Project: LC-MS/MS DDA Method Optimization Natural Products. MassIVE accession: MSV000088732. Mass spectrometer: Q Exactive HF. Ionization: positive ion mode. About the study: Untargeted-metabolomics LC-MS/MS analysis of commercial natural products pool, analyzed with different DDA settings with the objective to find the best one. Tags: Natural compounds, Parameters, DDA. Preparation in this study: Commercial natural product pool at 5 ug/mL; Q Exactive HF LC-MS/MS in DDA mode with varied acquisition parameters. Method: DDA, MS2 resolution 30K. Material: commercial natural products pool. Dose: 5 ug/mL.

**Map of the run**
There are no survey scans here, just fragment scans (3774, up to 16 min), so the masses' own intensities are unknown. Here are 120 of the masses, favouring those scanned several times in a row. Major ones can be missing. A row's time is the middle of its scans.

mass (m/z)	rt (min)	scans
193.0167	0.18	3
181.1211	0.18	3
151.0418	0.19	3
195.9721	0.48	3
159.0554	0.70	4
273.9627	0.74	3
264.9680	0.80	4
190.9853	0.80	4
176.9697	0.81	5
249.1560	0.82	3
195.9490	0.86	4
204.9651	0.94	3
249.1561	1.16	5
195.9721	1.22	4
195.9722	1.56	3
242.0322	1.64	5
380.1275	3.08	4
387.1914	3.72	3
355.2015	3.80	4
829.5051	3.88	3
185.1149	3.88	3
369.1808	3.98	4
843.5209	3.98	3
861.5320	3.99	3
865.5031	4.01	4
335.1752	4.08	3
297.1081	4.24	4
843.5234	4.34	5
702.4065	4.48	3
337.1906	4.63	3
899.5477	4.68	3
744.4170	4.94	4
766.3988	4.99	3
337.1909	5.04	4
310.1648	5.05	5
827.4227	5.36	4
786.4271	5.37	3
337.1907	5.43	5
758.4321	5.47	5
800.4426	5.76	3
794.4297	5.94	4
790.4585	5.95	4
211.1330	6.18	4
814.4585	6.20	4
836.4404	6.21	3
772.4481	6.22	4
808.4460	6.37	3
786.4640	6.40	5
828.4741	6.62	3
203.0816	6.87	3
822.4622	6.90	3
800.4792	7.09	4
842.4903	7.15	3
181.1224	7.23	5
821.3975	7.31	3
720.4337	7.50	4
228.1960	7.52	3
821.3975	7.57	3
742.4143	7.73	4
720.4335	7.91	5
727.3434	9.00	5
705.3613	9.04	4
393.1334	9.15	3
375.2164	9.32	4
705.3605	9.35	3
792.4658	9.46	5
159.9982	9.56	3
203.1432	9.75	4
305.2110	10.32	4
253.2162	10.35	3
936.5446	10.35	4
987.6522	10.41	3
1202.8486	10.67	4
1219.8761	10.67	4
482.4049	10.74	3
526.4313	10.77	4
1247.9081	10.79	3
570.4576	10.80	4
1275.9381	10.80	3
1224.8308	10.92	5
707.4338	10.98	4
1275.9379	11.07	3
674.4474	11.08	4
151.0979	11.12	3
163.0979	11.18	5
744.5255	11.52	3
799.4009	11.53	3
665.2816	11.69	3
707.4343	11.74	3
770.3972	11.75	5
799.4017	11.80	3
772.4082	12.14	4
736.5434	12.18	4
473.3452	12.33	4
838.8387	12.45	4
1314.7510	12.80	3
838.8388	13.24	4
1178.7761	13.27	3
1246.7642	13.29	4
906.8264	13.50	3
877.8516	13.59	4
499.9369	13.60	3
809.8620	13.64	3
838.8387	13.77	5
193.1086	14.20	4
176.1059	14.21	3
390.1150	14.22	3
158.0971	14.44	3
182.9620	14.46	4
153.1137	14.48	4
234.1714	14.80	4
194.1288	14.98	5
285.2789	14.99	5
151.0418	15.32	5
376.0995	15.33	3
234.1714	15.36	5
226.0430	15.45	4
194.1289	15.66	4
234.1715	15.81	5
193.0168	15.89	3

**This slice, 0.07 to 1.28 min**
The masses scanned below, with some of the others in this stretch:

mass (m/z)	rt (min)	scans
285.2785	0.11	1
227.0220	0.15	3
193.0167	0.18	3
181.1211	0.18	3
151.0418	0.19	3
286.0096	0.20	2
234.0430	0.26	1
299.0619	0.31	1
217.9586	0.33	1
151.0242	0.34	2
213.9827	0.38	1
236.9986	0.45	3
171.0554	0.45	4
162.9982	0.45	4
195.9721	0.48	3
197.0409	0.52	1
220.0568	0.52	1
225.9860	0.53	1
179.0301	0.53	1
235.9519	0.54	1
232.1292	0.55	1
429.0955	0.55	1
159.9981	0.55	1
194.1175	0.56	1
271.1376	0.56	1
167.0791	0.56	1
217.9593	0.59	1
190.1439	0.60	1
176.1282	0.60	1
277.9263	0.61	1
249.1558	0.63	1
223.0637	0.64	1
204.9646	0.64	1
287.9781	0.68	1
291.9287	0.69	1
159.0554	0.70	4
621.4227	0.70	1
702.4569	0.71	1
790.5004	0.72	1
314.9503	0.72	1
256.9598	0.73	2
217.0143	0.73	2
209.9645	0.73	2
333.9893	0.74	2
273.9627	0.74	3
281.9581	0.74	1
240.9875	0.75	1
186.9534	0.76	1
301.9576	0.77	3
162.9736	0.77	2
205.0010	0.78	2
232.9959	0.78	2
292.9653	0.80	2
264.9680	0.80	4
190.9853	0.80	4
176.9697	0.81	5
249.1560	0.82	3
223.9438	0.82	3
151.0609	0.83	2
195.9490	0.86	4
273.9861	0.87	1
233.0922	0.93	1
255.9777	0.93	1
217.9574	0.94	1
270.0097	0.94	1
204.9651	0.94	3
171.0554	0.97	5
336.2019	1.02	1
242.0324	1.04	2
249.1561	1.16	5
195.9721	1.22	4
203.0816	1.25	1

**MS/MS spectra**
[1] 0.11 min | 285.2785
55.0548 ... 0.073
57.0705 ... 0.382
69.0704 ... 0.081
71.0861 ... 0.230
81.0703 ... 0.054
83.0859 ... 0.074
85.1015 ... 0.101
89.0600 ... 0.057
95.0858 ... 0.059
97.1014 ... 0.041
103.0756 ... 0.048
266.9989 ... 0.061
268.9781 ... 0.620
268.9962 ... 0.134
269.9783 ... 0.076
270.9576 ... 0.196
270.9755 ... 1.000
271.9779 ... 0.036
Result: Ion C18H37O2+, likely [M+H]+ of C18H36O2; structure open. Some main peaks are unassigned, so the spectrum may be mixed.

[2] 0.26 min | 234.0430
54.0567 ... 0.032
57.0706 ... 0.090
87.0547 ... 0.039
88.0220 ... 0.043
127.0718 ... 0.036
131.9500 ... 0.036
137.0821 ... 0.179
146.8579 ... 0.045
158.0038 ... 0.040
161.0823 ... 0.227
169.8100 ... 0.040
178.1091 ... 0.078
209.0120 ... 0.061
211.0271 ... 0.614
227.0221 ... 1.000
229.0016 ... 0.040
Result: Probably not a sample metabolite as such: calcium adduct ion, CaC10H12NO3+. (p = 0.56)

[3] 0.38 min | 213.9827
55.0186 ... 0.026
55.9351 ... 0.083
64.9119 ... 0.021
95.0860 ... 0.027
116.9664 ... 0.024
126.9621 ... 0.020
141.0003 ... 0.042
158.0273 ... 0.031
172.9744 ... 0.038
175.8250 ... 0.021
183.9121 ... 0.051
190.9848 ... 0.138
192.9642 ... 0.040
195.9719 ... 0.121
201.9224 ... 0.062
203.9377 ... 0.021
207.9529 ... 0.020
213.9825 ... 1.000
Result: Reads as inorganic or metal-containing ion. (p = 0.65)

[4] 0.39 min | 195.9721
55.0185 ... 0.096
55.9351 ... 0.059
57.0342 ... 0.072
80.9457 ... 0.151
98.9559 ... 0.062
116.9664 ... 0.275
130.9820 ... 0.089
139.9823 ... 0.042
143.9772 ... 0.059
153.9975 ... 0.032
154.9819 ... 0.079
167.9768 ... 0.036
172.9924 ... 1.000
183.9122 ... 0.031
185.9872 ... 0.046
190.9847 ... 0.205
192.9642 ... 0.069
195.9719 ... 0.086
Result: Reads as inorganic or metal-containing ion. (p = 0.80)

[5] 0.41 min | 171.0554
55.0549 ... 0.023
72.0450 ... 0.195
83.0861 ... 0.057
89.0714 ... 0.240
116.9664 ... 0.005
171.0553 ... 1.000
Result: Ion formula probably C10H7N2O+. Possibly formed in the source.

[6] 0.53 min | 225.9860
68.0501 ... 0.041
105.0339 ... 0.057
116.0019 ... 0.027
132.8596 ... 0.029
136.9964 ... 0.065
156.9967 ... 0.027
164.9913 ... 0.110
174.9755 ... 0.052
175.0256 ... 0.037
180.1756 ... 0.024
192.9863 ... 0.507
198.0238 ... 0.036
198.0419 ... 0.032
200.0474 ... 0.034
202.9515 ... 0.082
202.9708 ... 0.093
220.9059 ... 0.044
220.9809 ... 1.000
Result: Reads as inorganic or metal-containing ion. (p = 0.80)

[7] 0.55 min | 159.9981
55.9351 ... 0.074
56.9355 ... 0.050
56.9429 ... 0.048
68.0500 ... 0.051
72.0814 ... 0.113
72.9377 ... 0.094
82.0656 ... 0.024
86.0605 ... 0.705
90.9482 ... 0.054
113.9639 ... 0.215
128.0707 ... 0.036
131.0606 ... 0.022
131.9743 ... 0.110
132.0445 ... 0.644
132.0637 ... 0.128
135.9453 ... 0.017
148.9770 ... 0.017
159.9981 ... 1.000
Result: Not annotated.

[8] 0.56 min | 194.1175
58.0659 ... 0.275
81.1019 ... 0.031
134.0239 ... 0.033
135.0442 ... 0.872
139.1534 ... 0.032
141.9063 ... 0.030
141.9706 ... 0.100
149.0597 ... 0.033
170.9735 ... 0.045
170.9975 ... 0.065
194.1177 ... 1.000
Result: Tentatively (4-carboxyphenyl)methyl-trimethylazanium, C[N+](C)(C)Cc1ccc(C(=O)O)cc1 (C11H16NO2, [M]+). (p = 0.55).
Candidates for C11H16NO2 [M]+, with the chance of each:
(4-carboxyphenyl)methyl-trimethylazanium, C[N+](C)(C)Cc1ccc(C(=O)O)cc1 (0.55)
(3-carboxyphenyl)methyl-trimethylazanium, C[N+](C)(C)Cc1cccc(C(=O)O)c1 (0.06)
none of these (0.39)
Peak formulas, by exact mass:
58.0659 C3H8N+
135.0442 C8H7O2+ (C3H9N lost)
194.1177 C11H16NO2+ (precursor)

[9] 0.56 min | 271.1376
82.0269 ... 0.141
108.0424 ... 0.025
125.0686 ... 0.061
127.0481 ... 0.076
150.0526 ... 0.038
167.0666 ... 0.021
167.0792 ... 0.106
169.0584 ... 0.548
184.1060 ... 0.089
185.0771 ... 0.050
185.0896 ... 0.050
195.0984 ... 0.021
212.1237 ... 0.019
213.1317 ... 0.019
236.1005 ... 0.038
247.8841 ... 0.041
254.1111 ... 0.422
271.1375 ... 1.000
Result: Likely Negamycin, CN(CC(=O)O)NC(=O)CC(N)CC(O)CN (C9H20N4O4, [M+Na]+). (p = 0.76). Likely class: Carboxylic acids and derivatives.
Candidates for C9H20N4O4 [M+Na]+, with the chance of each:
Negamycin, CN(CC(=O)O)NC(=O)CC(N)CC(O)CN (0.76)
none of these (0.24)
Peak formulas, by exact mass:
82.0269 C2H5NNaO+
108.0424 C4H7NNaO+
125.0686 C4H10N2NaO+
127.0481 C3H8N2NaO2+
150.0526 C6H9NNaO2+
167.0792 C6H12N2NaO2+
169.0584 C5H10N2NaO3+
184.1060 C6H15N3NaO2+ (C3H5NO2 lost)
185.0896 C6H14N2NaO3+ (C3H6N2O lost)
254.1111 C9H17N3NaO4+ (NH3 lost)
271.1375 C9H20N4NaO4+ (precursor)

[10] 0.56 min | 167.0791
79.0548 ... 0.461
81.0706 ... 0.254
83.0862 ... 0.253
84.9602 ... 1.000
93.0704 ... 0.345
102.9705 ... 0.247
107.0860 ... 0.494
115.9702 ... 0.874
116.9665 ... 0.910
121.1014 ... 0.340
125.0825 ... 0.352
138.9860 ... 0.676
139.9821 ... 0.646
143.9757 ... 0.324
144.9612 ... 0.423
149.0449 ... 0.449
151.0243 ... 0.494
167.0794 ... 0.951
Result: By mass alone: 125.0825 C5H9N4+.

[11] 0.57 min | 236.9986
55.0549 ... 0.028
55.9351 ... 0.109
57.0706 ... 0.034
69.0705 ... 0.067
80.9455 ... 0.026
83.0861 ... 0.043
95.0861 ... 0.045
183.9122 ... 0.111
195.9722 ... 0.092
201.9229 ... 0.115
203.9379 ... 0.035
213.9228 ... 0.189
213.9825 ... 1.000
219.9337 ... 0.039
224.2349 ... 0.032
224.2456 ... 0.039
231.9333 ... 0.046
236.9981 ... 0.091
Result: Reads as inorganic or metal-containing ion. (p = 0.80)

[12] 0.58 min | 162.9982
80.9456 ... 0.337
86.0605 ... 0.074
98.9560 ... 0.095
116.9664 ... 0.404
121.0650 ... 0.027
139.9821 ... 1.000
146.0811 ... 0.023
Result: Reads as inorganic or metal-containing ion. (p = 0.80)

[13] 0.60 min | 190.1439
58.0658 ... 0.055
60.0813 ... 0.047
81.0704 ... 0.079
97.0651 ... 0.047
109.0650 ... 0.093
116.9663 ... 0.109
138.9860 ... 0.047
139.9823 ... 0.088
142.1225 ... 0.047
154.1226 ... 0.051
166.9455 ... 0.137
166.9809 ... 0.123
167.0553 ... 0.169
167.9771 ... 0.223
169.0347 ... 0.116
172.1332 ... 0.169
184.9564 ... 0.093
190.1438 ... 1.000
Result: Ion C9H20NO3+, likely [M+H]+ of C9H19NO3; structure open.

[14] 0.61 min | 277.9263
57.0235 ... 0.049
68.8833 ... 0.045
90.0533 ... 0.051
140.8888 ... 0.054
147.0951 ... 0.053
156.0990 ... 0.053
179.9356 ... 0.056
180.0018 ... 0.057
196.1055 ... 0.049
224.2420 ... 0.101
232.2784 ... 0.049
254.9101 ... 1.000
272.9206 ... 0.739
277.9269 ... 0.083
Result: Reads as inorganic or metal-containing ion. A better scan would help confirm this. (p = 0.78)

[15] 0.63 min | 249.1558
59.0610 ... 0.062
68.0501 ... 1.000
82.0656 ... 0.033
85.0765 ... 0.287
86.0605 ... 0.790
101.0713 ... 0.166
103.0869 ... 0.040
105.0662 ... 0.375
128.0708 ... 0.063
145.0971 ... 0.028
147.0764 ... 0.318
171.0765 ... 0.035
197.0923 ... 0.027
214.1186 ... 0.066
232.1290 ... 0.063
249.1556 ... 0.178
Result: Appears at about the same time as scan 9, and the two masses fit one molecule, C9H20N4O4, as [M+Na]+ there and [M+H]+ here. Neutral formula C9H20N4O4 ([M+H]+); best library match Negamycin, SMILES C(O)(CN)CC(N)CC(=O)NN(C)CC(=O)O. Class: Carboxylic acids and derivatives.
Peak formulas, by exact mass:
59.0610 C2H7N2+
68.0501 C4H6N+
85.0765 C4H9N2+
86.0605 C4H8NO+
101.0713 C4H9N2O+
103.0869 C4H11N2O+ (piece *C(N)CC(O)CN)
105.0662 C3H9N2O2+
128.0708 C6H10NO2+
145.0971 C6H13N2O2+ (piece *C(=O)CC(N)CC(O)CN)
147.0764 C5H11N2O3+ (piece *CC(=O)NN(C)CC(=O)O)
171.0765 C7H11N2O3+
214.1186 C9H16N3O3+ (H2O + NH3 lost)
232.1290 C9H18N3O4+ (NH3 lost)
249.1556 C9H21N4O4+ (precursor)

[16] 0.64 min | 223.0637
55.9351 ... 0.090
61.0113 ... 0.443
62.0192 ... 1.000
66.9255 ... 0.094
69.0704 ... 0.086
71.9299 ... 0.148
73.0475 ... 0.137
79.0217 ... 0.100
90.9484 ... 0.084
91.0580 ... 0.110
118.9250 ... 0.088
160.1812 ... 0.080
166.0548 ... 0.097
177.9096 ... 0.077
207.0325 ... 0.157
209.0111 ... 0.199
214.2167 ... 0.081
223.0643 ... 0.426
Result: Precursor loses C6H10O5 to 61.0113. By mass alone: 69.0704 C5H9+.

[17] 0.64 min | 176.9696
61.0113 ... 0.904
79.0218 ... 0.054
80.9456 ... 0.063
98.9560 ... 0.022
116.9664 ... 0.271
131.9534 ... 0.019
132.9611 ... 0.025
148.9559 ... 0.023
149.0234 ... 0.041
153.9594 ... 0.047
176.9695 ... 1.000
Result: Reads as inorganic or metal-containing ion. (p = 0.80)

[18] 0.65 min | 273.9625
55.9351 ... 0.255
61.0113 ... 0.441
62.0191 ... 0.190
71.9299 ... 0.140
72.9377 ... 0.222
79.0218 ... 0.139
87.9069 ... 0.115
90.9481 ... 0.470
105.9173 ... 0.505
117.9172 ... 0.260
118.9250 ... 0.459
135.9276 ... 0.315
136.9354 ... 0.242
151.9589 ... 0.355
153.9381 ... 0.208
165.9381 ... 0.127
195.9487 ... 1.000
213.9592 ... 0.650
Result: Reads as inorganic or metal-containing ion. (p = 0.80)

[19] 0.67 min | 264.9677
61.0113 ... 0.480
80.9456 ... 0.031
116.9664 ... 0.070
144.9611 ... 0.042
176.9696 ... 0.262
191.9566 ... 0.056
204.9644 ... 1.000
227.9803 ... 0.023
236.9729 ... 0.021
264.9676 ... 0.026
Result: Reads as inorganic or metal-containing ion. (p = 0.80)

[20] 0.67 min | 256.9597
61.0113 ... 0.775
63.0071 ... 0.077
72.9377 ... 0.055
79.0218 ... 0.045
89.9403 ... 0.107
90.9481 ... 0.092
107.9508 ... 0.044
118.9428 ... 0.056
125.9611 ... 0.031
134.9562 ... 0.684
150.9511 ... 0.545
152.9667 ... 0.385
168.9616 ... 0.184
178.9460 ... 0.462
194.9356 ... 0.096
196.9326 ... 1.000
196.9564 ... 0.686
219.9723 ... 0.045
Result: Reads as inorganic or metal-containing ion. (p = 0.80)

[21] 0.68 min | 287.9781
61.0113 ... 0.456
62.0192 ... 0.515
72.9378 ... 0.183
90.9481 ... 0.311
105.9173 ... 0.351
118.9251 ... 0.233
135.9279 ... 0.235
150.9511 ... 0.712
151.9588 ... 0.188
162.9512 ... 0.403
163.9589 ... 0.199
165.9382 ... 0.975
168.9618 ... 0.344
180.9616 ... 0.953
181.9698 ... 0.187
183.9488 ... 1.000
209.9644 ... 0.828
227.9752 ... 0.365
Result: Reads as inorganic or metal-containing ion. (p = 0.80)

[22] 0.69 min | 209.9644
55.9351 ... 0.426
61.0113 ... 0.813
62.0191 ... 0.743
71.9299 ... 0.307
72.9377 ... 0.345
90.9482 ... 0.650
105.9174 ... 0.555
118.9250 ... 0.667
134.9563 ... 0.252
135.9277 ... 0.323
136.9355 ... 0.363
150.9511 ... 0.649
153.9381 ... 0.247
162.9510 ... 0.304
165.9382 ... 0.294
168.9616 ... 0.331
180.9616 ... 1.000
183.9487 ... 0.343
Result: Reads as inorganic or metal-containing ion. (p = 0.80)

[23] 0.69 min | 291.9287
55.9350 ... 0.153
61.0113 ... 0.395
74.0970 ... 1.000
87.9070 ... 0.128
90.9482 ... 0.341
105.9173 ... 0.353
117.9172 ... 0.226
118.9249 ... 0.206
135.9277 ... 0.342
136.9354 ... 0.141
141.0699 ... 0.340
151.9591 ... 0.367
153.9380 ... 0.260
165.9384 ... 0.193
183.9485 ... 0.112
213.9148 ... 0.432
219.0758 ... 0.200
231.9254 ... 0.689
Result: Reads as inorganic or metal-containing ion. (p = 0.80)

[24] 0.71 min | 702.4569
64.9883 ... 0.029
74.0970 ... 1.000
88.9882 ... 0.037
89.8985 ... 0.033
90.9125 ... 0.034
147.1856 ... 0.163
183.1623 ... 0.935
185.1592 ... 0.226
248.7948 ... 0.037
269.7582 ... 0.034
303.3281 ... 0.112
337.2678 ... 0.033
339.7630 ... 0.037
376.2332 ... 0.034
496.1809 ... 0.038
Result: Formula candidates: C40H64NO9+ 0.19. By mass alone: 74.0970 C4H12N+.

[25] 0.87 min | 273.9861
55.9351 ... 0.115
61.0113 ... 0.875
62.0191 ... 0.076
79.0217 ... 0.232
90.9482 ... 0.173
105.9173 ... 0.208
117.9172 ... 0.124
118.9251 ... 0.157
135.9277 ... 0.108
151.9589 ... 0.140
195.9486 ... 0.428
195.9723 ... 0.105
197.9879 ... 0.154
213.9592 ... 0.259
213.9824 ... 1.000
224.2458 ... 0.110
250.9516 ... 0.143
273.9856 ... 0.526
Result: Reads as inorganic or metal-containing ion. (p = 0.80)

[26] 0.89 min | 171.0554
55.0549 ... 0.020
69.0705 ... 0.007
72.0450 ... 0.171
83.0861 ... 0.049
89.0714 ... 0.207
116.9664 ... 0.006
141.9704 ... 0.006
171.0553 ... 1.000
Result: By mass alone: 89.0714 C3H9N2O+.

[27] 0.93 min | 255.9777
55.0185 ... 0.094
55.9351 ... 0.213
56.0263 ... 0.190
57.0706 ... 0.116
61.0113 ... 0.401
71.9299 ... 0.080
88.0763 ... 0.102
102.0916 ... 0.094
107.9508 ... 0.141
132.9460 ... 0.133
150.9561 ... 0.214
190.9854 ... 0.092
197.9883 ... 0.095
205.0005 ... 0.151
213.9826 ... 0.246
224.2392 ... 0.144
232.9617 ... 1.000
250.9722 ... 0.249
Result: Reads as inorganic or metal-containing ion. (p = 0.80)

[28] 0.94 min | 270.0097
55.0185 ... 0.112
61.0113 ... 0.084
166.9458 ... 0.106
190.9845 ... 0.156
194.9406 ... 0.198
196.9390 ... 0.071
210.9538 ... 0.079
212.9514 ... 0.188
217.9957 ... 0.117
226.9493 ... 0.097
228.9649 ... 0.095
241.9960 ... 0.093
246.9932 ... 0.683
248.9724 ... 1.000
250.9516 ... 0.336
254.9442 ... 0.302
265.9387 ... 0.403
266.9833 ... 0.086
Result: Reads as inorganic or metal-containing ion. (p = 0.80)

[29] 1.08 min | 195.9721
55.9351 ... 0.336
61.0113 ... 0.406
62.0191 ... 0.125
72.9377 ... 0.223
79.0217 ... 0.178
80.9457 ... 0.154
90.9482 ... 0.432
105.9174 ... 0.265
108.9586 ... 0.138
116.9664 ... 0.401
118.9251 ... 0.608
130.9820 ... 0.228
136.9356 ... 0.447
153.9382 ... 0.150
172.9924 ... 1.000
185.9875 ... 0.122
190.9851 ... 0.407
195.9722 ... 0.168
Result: Reads as inorganic or metal-containing ion. (p = 0.80)

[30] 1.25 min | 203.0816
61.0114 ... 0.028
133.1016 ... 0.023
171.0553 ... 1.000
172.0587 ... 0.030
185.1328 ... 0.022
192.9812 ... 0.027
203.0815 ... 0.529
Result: The ion is C11H11N2O2+. (p = 0.99).
Peak formulas, by exact mass:
171.0553 C10H7N2O+ (CH4O lost)
203.0815 C11H11N2O2+ (precursor)

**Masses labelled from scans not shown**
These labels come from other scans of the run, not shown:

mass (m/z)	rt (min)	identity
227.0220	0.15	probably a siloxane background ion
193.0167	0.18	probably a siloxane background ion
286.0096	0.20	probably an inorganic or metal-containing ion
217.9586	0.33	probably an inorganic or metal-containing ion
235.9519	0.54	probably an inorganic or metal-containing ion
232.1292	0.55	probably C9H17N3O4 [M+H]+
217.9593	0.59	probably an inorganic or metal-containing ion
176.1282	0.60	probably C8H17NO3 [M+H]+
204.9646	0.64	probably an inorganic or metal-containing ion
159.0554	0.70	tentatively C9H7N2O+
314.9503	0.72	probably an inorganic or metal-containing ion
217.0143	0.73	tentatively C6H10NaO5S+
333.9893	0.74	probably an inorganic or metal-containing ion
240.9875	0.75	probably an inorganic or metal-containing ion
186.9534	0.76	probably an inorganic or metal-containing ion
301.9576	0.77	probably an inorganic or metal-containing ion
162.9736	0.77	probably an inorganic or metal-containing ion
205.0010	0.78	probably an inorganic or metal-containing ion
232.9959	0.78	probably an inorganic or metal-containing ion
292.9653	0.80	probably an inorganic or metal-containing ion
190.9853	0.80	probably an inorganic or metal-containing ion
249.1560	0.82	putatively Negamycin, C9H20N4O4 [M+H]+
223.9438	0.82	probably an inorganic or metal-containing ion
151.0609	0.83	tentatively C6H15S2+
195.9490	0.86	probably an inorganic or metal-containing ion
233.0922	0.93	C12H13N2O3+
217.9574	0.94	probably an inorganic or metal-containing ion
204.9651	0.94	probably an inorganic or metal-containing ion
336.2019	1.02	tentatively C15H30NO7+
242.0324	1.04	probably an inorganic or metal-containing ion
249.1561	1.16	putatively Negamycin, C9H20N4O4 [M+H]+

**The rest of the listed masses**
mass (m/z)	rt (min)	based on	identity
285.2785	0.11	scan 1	probably C18H36O2 [M+H]+ (the spectrum may be mixed)
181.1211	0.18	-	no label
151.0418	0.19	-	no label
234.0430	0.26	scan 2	probably a calcium adduct ion
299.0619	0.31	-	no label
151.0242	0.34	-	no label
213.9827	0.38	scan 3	probably an inorganic or metal-containing ion
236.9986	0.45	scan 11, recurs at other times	probably an inorganic or metal-containing ion (perhaps background, or a peak's tail)
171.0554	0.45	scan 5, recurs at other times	tentatively C10H7N2O+ (perhaps background, or a peak's tail)
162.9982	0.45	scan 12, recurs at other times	probably an inorganic or metal-containing ion (perhaps background, or a peak's tail)
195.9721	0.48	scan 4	probably an inorganic or metal-containing ion
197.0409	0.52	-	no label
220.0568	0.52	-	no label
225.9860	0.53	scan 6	probably an inorganic or metal-containing ion
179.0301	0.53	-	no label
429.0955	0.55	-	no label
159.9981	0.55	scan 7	no label
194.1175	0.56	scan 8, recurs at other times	tentatively (4-carboxyphenyl)methyl-trimethylazanium, C11H16NO2 [M]+, usually a lab contaminant (perhaps background, or a peak's tail)
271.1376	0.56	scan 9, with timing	probably [M+Na]+ of the molecule that gives 249.1558 (putatively Negamycin)
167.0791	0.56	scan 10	no label
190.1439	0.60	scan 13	probably C9H19NO3 [M+H]+
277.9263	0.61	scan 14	probably an inorganic or metal-containing ion
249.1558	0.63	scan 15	putatively Negamycin, C9H20N4O4 [M+H]+
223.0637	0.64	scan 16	no label
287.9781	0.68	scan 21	probably an inorganic or metal-containing ion
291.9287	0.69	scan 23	probably an inorganic or metal-containing ion
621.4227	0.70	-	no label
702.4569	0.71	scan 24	no label
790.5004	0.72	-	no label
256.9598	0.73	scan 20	probably an inorganic or metal-containing ion
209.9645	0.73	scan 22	probably an inorganic or metal-containing ion
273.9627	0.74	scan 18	probably an inorganic or metal-containing ion
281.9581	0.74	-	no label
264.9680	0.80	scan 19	probably an inorganic or metal-containing ion
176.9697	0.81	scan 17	probably an inorganic or metal-containing ion
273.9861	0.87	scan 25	probably an inorganic or metal-containing ion
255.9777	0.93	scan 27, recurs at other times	probably an inorganic or metal-containing ion (perhaps background, or a peak's tail)
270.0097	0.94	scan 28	probably an inorganic or metal-containing ion
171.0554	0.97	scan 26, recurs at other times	no label (perhaps background, or a peak's tail)
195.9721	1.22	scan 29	probably an inorganic or metal-containing ion
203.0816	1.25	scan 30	C11H11N2O2+

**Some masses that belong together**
- At 0.63 min, 2 masses probably come from one molecule, putatively Negamycin (C9H20N4O4): 249.1558 [M+H]+ and 271.1376 [M+Na]+.